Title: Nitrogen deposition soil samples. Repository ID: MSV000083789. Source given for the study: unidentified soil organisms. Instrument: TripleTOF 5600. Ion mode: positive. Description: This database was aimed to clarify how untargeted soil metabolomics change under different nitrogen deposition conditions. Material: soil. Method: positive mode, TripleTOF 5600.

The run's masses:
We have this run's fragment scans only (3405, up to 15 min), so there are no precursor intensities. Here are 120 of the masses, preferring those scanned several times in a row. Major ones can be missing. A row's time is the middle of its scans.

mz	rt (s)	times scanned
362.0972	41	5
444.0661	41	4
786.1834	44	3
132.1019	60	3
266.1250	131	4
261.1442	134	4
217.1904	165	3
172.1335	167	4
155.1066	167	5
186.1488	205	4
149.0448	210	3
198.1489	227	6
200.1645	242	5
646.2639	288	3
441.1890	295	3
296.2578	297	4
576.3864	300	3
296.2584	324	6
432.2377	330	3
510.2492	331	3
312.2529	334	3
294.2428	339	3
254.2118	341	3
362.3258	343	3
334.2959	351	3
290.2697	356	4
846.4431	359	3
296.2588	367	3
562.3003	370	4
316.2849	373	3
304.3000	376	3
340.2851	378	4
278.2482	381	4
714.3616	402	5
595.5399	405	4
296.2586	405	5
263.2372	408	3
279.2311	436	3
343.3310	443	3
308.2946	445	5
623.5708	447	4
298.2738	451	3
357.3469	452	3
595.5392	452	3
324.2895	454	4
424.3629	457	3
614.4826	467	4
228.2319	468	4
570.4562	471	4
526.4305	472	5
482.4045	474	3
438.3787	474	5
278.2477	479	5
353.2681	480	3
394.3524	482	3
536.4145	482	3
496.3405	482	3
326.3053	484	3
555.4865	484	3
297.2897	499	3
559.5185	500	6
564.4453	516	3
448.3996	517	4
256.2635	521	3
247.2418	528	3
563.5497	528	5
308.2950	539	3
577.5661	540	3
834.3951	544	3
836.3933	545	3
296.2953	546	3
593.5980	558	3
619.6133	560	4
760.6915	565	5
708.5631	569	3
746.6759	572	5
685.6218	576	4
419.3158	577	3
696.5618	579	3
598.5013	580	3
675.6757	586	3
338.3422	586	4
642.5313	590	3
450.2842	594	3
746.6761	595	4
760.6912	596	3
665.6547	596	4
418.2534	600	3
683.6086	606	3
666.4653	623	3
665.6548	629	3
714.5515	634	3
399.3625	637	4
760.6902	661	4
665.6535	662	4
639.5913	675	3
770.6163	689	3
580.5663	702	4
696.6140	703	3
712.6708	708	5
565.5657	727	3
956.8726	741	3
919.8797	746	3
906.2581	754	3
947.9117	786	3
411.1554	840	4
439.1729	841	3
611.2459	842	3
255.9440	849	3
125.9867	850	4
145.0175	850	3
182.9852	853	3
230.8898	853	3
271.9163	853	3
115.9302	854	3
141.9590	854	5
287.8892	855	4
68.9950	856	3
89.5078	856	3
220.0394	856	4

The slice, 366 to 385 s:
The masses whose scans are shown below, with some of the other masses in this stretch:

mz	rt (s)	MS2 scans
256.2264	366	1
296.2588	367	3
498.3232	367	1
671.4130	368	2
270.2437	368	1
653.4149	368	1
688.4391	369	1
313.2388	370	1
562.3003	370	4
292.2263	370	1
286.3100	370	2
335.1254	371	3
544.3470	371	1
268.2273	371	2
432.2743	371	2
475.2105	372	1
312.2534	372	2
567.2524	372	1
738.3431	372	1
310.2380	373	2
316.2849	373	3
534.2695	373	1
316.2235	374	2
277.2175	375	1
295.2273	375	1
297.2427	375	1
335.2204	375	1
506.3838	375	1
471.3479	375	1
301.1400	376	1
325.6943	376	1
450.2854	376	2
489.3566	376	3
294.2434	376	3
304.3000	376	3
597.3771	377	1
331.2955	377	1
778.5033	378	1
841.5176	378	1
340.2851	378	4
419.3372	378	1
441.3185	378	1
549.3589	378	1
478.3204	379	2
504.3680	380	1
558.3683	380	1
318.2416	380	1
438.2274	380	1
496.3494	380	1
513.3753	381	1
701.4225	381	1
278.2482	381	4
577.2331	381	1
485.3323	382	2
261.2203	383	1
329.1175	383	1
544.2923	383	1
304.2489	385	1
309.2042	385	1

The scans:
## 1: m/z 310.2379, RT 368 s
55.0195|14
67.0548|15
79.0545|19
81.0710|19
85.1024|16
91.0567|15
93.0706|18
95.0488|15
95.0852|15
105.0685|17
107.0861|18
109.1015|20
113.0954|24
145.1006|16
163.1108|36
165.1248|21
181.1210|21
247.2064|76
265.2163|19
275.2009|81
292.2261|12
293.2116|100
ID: A weak lead: FA 18:3;O2 amide, C18H31NO3, [M+H]+. Confidence 0.53.
Fragment ions: 67.0548 C5H7+; 79.0545 C6H7+; 81.0710 C6H9+; 85.1024 C6H13+; 93.0706 C7H9+; 95.0488 C6H7O+; 95.0852 C7H11+; 105.0685 C8H9+; 107.0861 C8H11+; 109.1015 C8H13+; 113.0954 C7H13O+; 145.1006 C11H13+; 163.1108 C11H15O+; 181.1210 C11H17O2+; 247.2064 C17H27O+ loss of CH5NO2; 265.2163 C17H29O2+ loss of CH3NO; 275.2009 C18H27O2+ loss of H2O + NH3; 292.2261 C18H30NO2+ loss of H2O; 293.2116 C18H29O3+ loss of NH3

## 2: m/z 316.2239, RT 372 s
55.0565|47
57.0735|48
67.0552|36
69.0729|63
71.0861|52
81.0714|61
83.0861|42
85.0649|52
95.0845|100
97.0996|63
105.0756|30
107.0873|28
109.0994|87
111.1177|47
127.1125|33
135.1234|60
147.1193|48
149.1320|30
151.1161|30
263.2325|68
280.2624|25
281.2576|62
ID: Low-mass fragments fit 111.1177 C8H15+, 97.0996 C7H13+, 83.0861 C6H11+, 71.0861 C5H11+, 67.0552 C5H7+. No confident formula. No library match.

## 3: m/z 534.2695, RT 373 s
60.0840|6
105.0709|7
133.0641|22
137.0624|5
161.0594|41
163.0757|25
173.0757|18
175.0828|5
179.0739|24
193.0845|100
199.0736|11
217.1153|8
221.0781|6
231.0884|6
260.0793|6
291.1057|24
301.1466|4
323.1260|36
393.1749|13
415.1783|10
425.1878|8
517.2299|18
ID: The ion is C28H40NO9+. Confidence 1.00.
Fragment ions: 105.0709 C8H9+; 133.0641 C9H9O+; 161.0594 C10H9O2+; 163.0757 C10H11O2+; 193.0845 C11H13O3+; 199.0736 C13H11O2+; 291.1057 C12H19O8+; 301.1466 C11H25O9+

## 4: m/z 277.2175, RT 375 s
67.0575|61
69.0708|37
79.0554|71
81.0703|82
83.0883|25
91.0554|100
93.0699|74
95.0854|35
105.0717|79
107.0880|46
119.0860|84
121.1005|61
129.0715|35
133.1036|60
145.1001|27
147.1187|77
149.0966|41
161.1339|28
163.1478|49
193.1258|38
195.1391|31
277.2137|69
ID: The ion is C18H29O2+. A better scan would help confirm this. Confidence 0.94.
Fragment ions: 69.0708 C5H9+; 79.0554 C6H7+; 81.0703 C6H9+; 91.0554 C7H7+; 93.0699 C7H9+; 95.0854 C7H11+; 119.0860 C9H11+; 121.1005 C9H13+; 145.1001 C11H13+; 149.0966 C10H13O+; 161.1339 C12H17+; 163.1478 C12H19+; 195.1391 C12H19O2+ loss of C6H10; 277.2137 C18H29O2+ (precursor)

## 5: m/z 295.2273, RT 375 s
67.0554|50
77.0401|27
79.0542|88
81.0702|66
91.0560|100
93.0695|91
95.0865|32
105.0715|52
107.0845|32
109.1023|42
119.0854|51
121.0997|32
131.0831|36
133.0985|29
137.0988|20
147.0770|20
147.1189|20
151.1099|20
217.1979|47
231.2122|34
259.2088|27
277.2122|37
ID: The ion is C18H31O3+.

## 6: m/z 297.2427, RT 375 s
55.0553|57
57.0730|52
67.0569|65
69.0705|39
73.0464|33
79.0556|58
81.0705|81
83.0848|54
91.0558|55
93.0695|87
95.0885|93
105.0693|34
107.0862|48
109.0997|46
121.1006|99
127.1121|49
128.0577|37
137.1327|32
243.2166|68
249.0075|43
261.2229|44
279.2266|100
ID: The ion is C18H33O3+. Confidence 0.99.
Fragment ions: 55.0553 C4H7+; 69.0705 C5H9+; 79.0556 C6H7+; 81.0705 C6H9+; 83.0848 C6H11+; 93.0695 C7H9+; 105.0693 C8H9+; 107.0862 C8H11+; 109.0997 C8H13+; 121.1006 C9H13+; 127.1121 C8H15O+; 137.1327 C10H17+; 261.2229 C18H29O+ loss of 2 H2O

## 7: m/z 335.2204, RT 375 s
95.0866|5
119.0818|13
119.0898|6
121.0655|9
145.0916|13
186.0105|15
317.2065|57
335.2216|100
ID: Ion formula probably C18H32NaO4+. This ion alone may not settle the call. Confidence 0.84.
Fragment ions: 95.0866 C7H11+; 121.0655 C8H9O+; 317.2065 C18H30NaO3+ loss of H2O; 335.2216 C18H32NaO4+ (precursor)

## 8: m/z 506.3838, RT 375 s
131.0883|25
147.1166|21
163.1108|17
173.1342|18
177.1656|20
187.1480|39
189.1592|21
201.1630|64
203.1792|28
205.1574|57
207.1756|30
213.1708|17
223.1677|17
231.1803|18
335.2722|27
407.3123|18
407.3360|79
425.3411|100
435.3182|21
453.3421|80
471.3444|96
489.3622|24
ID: The ion is C30H52NO5+. Confidence 1.00.
Fragment ions: 147.1166 C11H15+; 163.1108 C11H15O+; 187.1480 C14H19+; 201.1630 C15H21+; 203.1792 C15H23+; 205.1574 C14H21O+; 207.1756 C14H23O+; 223.1677 C14H23O2+; 407.3123 C25H43O4+ loss of C5H9NO; 425.3411 C29H45O2+; 471.3444 C30H47O4+ loss of H2O + NH3

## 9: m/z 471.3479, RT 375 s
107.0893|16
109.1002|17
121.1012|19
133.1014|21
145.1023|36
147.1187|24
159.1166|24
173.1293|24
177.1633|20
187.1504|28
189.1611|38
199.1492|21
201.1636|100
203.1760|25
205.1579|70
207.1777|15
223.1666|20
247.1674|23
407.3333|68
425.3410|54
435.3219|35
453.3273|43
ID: The ion is C30H47O4+. Confidence 1.00.
Fragment ions: 109.1002 C8H13+; 121.1012 C9H13+; 133.1014 C10H13+; 145.1023 C11H13+; 159.1166 C12H15+; 177.1633 C13H21+; 199.1492 C15H19+; 201.1636 C15H21+; 205.1579 C14H21O+; 247.1674 C16H23O2+; 407.3333 C29H43O+ loss of CH2O2 + H2O; 425.3410 C29H45O2+ loss of CH2O2; 435.3219 C30H43O2+ loss of 2 H2O

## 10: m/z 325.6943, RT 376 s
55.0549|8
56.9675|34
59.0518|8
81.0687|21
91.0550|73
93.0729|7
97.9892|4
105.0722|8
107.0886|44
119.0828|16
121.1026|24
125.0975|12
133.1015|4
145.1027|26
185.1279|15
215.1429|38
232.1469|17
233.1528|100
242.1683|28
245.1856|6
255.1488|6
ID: Low-mass fragments fit 125.0975 C8H13O+, 121.1026 C9H13+, 91.0550 C7H7+, 55.0549 C4H7+. No confident formula. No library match.

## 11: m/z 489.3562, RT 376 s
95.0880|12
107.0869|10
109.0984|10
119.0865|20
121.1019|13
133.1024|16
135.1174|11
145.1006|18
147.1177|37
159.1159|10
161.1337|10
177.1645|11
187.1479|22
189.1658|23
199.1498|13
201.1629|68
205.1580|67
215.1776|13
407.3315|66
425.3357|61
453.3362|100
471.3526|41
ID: Likely euscaphic acid, CC1CCC2(C(=O)O)CCC3(C)C(=CCC4C5(C)CC(O)C(O)C(C)(C)C5CCC43C)C2C1(C)O or a close isomer (C30H48O5, [M+H]+). Confidence 0.90.
Chance of each structure for C30H48O5 [M+H]+: euscaphic acid, CC1CCC2(C(=O)O)CCC3(C)C(=CCC4C5(C)CC(O)C(O)C(C)(C)C5CCC43C)C2C1(C)O (48%); arjunic acid, CC1(C)CCC2(C(=O)O)CCC3(C)C(=CCC4C5(C)CC(O)C(O)C(C)(C)C5CCC43C)C2C1O (7%); CC(C(=O)O)C1(O)CCC2C3=CCC4C5(C)CC(O)C(O)C(C)(C)C5CCC4(C)C3(C)CCC21C (4%); CC1(C)CCC2(C(=O)O)CCC3(C)C(=CCC4C5(C)CC(O)C(O)C(C)(C)C5CCC43C)C2(O)C1 (4%); other (37%)
Fragment ions: 107.0869 C8H11+; 119.0865 C9H11+; 121.1019 C9H13+; 133.1024 C10H13+; 135.1174 C10H15+; 145.1006 C11H13+; 147.1177 C11H15+; 159.1159 C12H15+; 161.1337 C12H17+; 177.1645 C13H21+; 187.1479 C14H19+; 199.1498 C15H19+; 201.1629 C15H21+; 205.1580 C14H21O+; 215.1776 C16H23+; 407.3315 C29H43O+; 453.3362 C30H45O3+ loss of 2 H2O

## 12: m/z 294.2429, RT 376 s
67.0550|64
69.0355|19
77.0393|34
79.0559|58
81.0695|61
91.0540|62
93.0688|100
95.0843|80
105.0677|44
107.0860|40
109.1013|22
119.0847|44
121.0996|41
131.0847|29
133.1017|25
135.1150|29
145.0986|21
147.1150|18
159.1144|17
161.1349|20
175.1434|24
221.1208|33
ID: The ion is C18H32NO2+. Confidence 0.99.
Fragment ions: 67.0550 C5H7+; 77.0393 C6H5+; 81.0695 C6H9+; 91.0540 C7H7+; 93.0688 C7H9+; 95.0843 C7H11+; 107.0860 C8H11+; 109.1013 C8H13+; 119.0847 C9H11+; 121.0996 C9H13+; 131.0847 C10H11+; 133.1017 C10H13+

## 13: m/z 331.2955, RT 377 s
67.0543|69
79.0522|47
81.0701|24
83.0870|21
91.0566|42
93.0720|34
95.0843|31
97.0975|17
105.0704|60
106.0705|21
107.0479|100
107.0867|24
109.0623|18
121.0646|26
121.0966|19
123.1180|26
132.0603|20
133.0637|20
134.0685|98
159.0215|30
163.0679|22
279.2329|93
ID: Ion formula probably C18H39N2O3+. This ion alone may not settle the call. Confidence 0.77.
Fragment ions: 67.0543 C5H7+; 81.0701 C6H9+; 83.0870 C6H11+; 95.0843 C7H11+; 105.0704 C8H9+; 107.0479 C7H7O+; 107.0867 C8H11+; 121.0646 C8H9O+; 121.0966 C4H13N2O2+; 123.1180 C9H15+; 133.0637 C9H9O+

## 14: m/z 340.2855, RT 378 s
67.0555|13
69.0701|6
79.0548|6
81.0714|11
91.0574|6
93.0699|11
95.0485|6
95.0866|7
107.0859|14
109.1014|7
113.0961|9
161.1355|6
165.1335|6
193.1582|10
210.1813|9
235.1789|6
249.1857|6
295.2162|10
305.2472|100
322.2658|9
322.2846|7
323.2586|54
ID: C20H38NO3+; most likely C20H34O3 as [M+NH4]+. No structure assigned. Confidence 0.75.
Chance of each structure for C20H34O3 [M+NH4]+: CCCCCCc1ccc(CCCCCCCCCC(=O)O)o1 (in silico) (5%); 9-(5-hexyl-3-methylfuran-2-yl)nonanoic acid, CCCCCCc1cc(C)c(CCCCCCCCC(=O)O)o1 (3%); 9-(5-heptylfuran-2-yl)nonanoic acid, CCCCCCCc1ccc(CCCCCCCCC(=O)O)o1 (3%); other (89%)
Fragment ions: 67.0555 C5H7+; 69.0701 C5H9+; 79.0548 C6H7+; 93.0699 C7H9+; 95.0485 C6H7O+; 95.0866 C7H11+; 107.0859 C8H11+; 109.1014 C8H13+; 113.0961 C7H13O+; 193.1582 C13H21O+; 305.2472 C20H33O2+ loss of H2O + NH3; 323.2586 C20H35O3+ loss of NH3

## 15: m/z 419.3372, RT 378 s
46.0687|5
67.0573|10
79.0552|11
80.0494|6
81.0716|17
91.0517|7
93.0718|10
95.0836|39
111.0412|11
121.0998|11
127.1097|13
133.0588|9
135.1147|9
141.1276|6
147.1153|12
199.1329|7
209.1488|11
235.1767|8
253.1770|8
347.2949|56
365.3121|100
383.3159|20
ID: Ion formula probably C23H47O6+. Much of the strong signal is not assigned to this ion.

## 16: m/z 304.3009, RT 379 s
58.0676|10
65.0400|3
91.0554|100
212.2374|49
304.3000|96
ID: [M]+ of C21H38N: Benzododecinium, CCCCCCCCCCCC[N+](C)(C)Cc1ccccc1, or an isomer much like it. Confidence 0.96. Likely class: Benzene and substituted derivatives.
Chance of each structure for C21H38N [M]+: Benzododecinium, CCCCCCCCCCCC[N+](C)(C)Cc1ccccc1 (48%); other (52%)
Fragment ions: 91.0554 C7H7+; 212.2374 C14H30N+ loss of C7H8; 304.3000 C21H38N+ (precursor)

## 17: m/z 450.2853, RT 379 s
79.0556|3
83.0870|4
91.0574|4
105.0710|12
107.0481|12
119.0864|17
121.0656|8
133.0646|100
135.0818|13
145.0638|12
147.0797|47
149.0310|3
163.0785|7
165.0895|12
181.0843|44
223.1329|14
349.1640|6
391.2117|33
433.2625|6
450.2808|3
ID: C25H40NO6+; most likely C25H36O6 as [M+NH4]+. No structure assigned. Confidence 0.98. Likely class: Benzene and substituted derivatives.
Fragment ions: 105.0710 C8H9+; 107.0481 C7H7O+; 119.0864 C9H11+; 121.0656 C8H9O+; 133.0646 C9H9O+; 135.0818 C9H11O+; 145.0638 C10H9O+; 147.0797 C10H11O+; 165.0895 C10H13O2+; 181.0843 C10H13O3+; 223.1329 C13H19O3+; 349.1640 C19H25O6+; 391.2117 C22H31O6+ loss of C3H9N; 450.2808 C25H40NO6+ (precursor)

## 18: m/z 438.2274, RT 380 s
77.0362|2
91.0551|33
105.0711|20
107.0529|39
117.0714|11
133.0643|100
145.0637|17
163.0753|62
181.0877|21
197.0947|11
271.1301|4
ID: Ion formula probably C26H32NO5+. Confidence 0.85.
Fragment ions: 91.0551 C7H7+; 105.0711 C8H9+; 133.0643 C9H9O+; 145.0637 C10H9O+; 163.0753 C10H11O2+; 197.0947 C14H13O+

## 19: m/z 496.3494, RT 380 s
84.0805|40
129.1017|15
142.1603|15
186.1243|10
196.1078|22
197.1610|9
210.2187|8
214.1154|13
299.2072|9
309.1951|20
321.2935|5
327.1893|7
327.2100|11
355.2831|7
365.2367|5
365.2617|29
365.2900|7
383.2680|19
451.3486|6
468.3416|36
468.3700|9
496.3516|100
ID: Low-mass fragments fit 142.1603 C9H20N+, 84.0805 C5H10N+. No confident formula. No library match.

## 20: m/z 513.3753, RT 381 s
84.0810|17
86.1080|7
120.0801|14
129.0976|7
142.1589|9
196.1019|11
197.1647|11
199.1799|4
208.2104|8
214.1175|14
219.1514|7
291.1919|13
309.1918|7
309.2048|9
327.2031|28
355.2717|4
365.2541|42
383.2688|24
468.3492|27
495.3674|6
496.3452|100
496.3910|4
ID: Ion formula probably C25H49N6O5+. Confidence 0.58.
Fragment ions: 84.0810 C5H10N+; 120.0801 C8H10N+; 142.1589 C9H20N+; 197.1647 C11H21N2O+; 214.1175 C9H16N3O3+; 291.1919 C13H27N2O5+; 309.1918 C15H25N4O3+; 327.2031 C15H27N4O4+; 365.2541 C19H33N4O3+; 495.3674 C25H47N6O4+ loss of H2O; 496.3452 C25H46N5O5+ loss of NH3

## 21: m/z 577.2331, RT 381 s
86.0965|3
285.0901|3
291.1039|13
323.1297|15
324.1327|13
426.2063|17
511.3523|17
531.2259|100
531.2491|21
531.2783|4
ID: Formula only (level 4): C33H34F2N2O3S, [M+H]+.
Fragment ions: 531.2259 C32H33F2N2OS+ loss of CH2O2; 531.2491 C32H33F2N2O3+ loss of CH2S

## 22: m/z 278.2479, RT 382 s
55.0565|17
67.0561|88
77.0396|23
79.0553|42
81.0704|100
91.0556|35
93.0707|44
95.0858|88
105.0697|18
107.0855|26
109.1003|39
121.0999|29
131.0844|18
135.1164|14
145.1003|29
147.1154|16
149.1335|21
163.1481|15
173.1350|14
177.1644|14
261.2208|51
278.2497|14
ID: The ion is C18H32NO+. Confidence 0.98.
Fragment ions: 77.0396 C6H5+; 79.0553 C6H7+; 81.0704 C6H9+; 91.0556 C7H7+; 93.0707 C7H9+; 95.0858 C7H11+; 105.0697 C8H9+; 107.0855 C8H11+; 109.1003 C8H13+; 121.0999 C9H13+; 131.0844 C10H11+; 135.1164 C10H15+; 145.1003 C11H13+; 147.1154 C11H15+; 149.1335 C11H17+; 163.1481 C12H19+; 177.1644 C13H21+; 261.2208 C18H29O+ loss of NH3; 278.2497 C18H32NO+ (precursor)

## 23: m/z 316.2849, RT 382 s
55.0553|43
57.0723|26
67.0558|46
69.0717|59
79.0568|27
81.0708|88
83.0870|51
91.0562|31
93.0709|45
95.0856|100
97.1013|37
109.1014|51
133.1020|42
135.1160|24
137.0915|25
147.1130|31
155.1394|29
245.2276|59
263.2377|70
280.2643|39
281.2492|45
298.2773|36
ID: The ion is C18H38NO3+. Confidence 1.00.
Fragment ions: 55.0553 C4H7+; 81.0708 C6H9+; 83.0870 C6H11+; 93.0709 C7H9+; 95.0856 C7H11+; 97.1013 C7H13+; 109.1014 C8H13+; 133.1020 C10H13+; 135.1160 C10H15+; 245.2276 C18H29+; 263.2377 C18H31O+ loss of 2 H2O + NH3; 280.2643 C18H34NO+ loss of 2 H2O; 281.2492 C18H33O2+ loss of H2O + NH3

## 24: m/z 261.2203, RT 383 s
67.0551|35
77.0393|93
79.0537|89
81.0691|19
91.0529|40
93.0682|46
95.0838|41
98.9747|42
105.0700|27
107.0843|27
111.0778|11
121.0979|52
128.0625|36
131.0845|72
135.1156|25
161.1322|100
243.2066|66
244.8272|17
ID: The ion is C18H29O+. Confidence 0.99.
Fragment ions: 67.0551 C5H7+; 77.0393 C6H5+; 79.0537 C6H7+; 81.0691 C6H9+; 91.0529 C7H7+; 105.0700 C8H9+; 107.0843 C8H11+; 131.0845 C10H11+; 135.1156 C10H15+; 161.1322 C12H17+

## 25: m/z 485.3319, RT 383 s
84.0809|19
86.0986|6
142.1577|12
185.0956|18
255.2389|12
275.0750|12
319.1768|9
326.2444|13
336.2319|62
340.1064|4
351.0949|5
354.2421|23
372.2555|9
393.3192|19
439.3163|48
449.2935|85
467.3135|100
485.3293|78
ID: Ion formula probably C24H45N4O6+. A better scan would help confirm this.

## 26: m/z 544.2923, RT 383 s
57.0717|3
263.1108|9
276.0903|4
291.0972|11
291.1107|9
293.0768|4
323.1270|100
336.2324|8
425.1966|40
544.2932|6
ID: C30H42NO8+; most likely C30H38O8 as [M+NH4]+. No structure assigned. Confidence 0.98.
Chance of each structure for C30H38O8 [M+NH4]+: COc1cc(C2Oc3c(OC)cc(C=CCOC(=O)CC(C)C)cc3C2COC(=O)CC(C)C)ccc1O (44%); other (56%)
Fragment ions: 263.1108 C11H19O7+; 323.1270 C20H19O4+; 336.2324 C23H30NO+; 425.1966 C25H29O6+; 544.2932 C30H42NO8+ (precursor)

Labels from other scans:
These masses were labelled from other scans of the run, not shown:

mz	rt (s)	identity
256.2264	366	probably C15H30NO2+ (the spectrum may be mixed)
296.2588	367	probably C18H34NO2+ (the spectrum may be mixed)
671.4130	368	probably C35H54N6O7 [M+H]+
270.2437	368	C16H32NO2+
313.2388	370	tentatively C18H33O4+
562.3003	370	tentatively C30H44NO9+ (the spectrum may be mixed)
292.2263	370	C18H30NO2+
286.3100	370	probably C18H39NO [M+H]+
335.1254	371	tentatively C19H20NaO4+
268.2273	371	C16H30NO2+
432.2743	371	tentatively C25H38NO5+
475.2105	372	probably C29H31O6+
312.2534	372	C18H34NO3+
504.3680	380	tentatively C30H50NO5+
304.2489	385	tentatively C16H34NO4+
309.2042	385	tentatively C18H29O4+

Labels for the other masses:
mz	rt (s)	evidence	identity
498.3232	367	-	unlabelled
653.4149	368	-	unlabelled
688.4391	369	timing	probably [M+NH4]+ of the molecule that gives 671.4130 (C35H54N6O7)
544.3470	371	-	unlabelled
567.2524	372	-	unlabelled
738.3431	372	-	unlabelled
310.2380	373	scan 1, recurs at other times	tentatively FA 18:3;O2 amide, C18H31NO3 [M+H]+ (perhaps background, or a peak's tail)
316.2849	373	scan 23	C18H38NO3+
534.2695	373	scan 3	C28H40NO9+
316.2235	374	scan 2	unlabelled
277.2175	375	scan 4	probably C18H29O2+
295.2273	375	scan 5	probably C18H31O3+
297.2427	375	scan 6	C18H33O3+
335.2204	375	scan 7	tentatively C18H32NaO4+
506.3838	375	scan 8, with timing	probably [M+NH4]+ of the molecule that gives 489.3566 (likely euscaphic acid or an isomer)
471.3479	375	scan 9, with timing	probably [M+H-H2O]+ of the molecule that gives 489.3566 (likely euscaphic acid or an isomer)
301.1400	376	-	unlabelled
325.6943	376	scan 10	unlabelled
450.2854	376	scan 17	probably C25H36O6 [M+NH4]+
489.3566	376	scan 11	likely euscaphic acid or an isomer, C30H48O5 [M+H]+
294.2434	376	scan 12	C18H32NO2+
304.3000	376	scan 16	Benzododecinium or an isomer, C21H38N [M]+, usually a lab contaminant
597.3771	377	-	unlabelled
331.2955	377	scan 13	tentatively C18H39N2O3+
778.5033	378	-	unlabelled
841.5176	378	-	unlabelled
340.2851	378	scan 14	probably C20H34O3 [M+NH4]+
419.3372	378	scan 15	tentatively C23H47O6+ (the spectrum may be mixed)
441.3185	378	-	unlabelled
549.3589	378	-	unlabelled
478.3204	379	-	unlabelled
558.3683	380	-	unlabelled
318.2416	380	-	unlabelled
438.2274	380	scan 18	tentatively C26H32NO5+
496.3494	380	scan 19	unlabelled
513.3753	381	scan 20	tentatively C25H49N6O5+
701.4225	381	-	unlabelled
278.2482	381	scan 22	C18H32NO+
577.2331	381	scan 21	probably C33H34F2N2O3S [M+H]+
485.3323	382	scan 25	tentatively C24H45N4O6+
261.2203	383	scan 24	C18H29O+
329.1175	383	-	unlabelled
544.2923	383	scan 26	probably C30H38O8 [M+NH4]+

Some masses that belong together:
- At 368 s, 2 masses probably come from one molecule, C35H54N6O7: 671.4130 [M+H]+ and 688.4391 [M+NH4]+.
- At 376 s, 3 masses probably come from one molecule, likely euscaphic acid or an isomer (C30H48O5): 489.3566 [M+H]+, 506.3838 [M+NH4]+ and 471.3479 [M+H-H2O]+.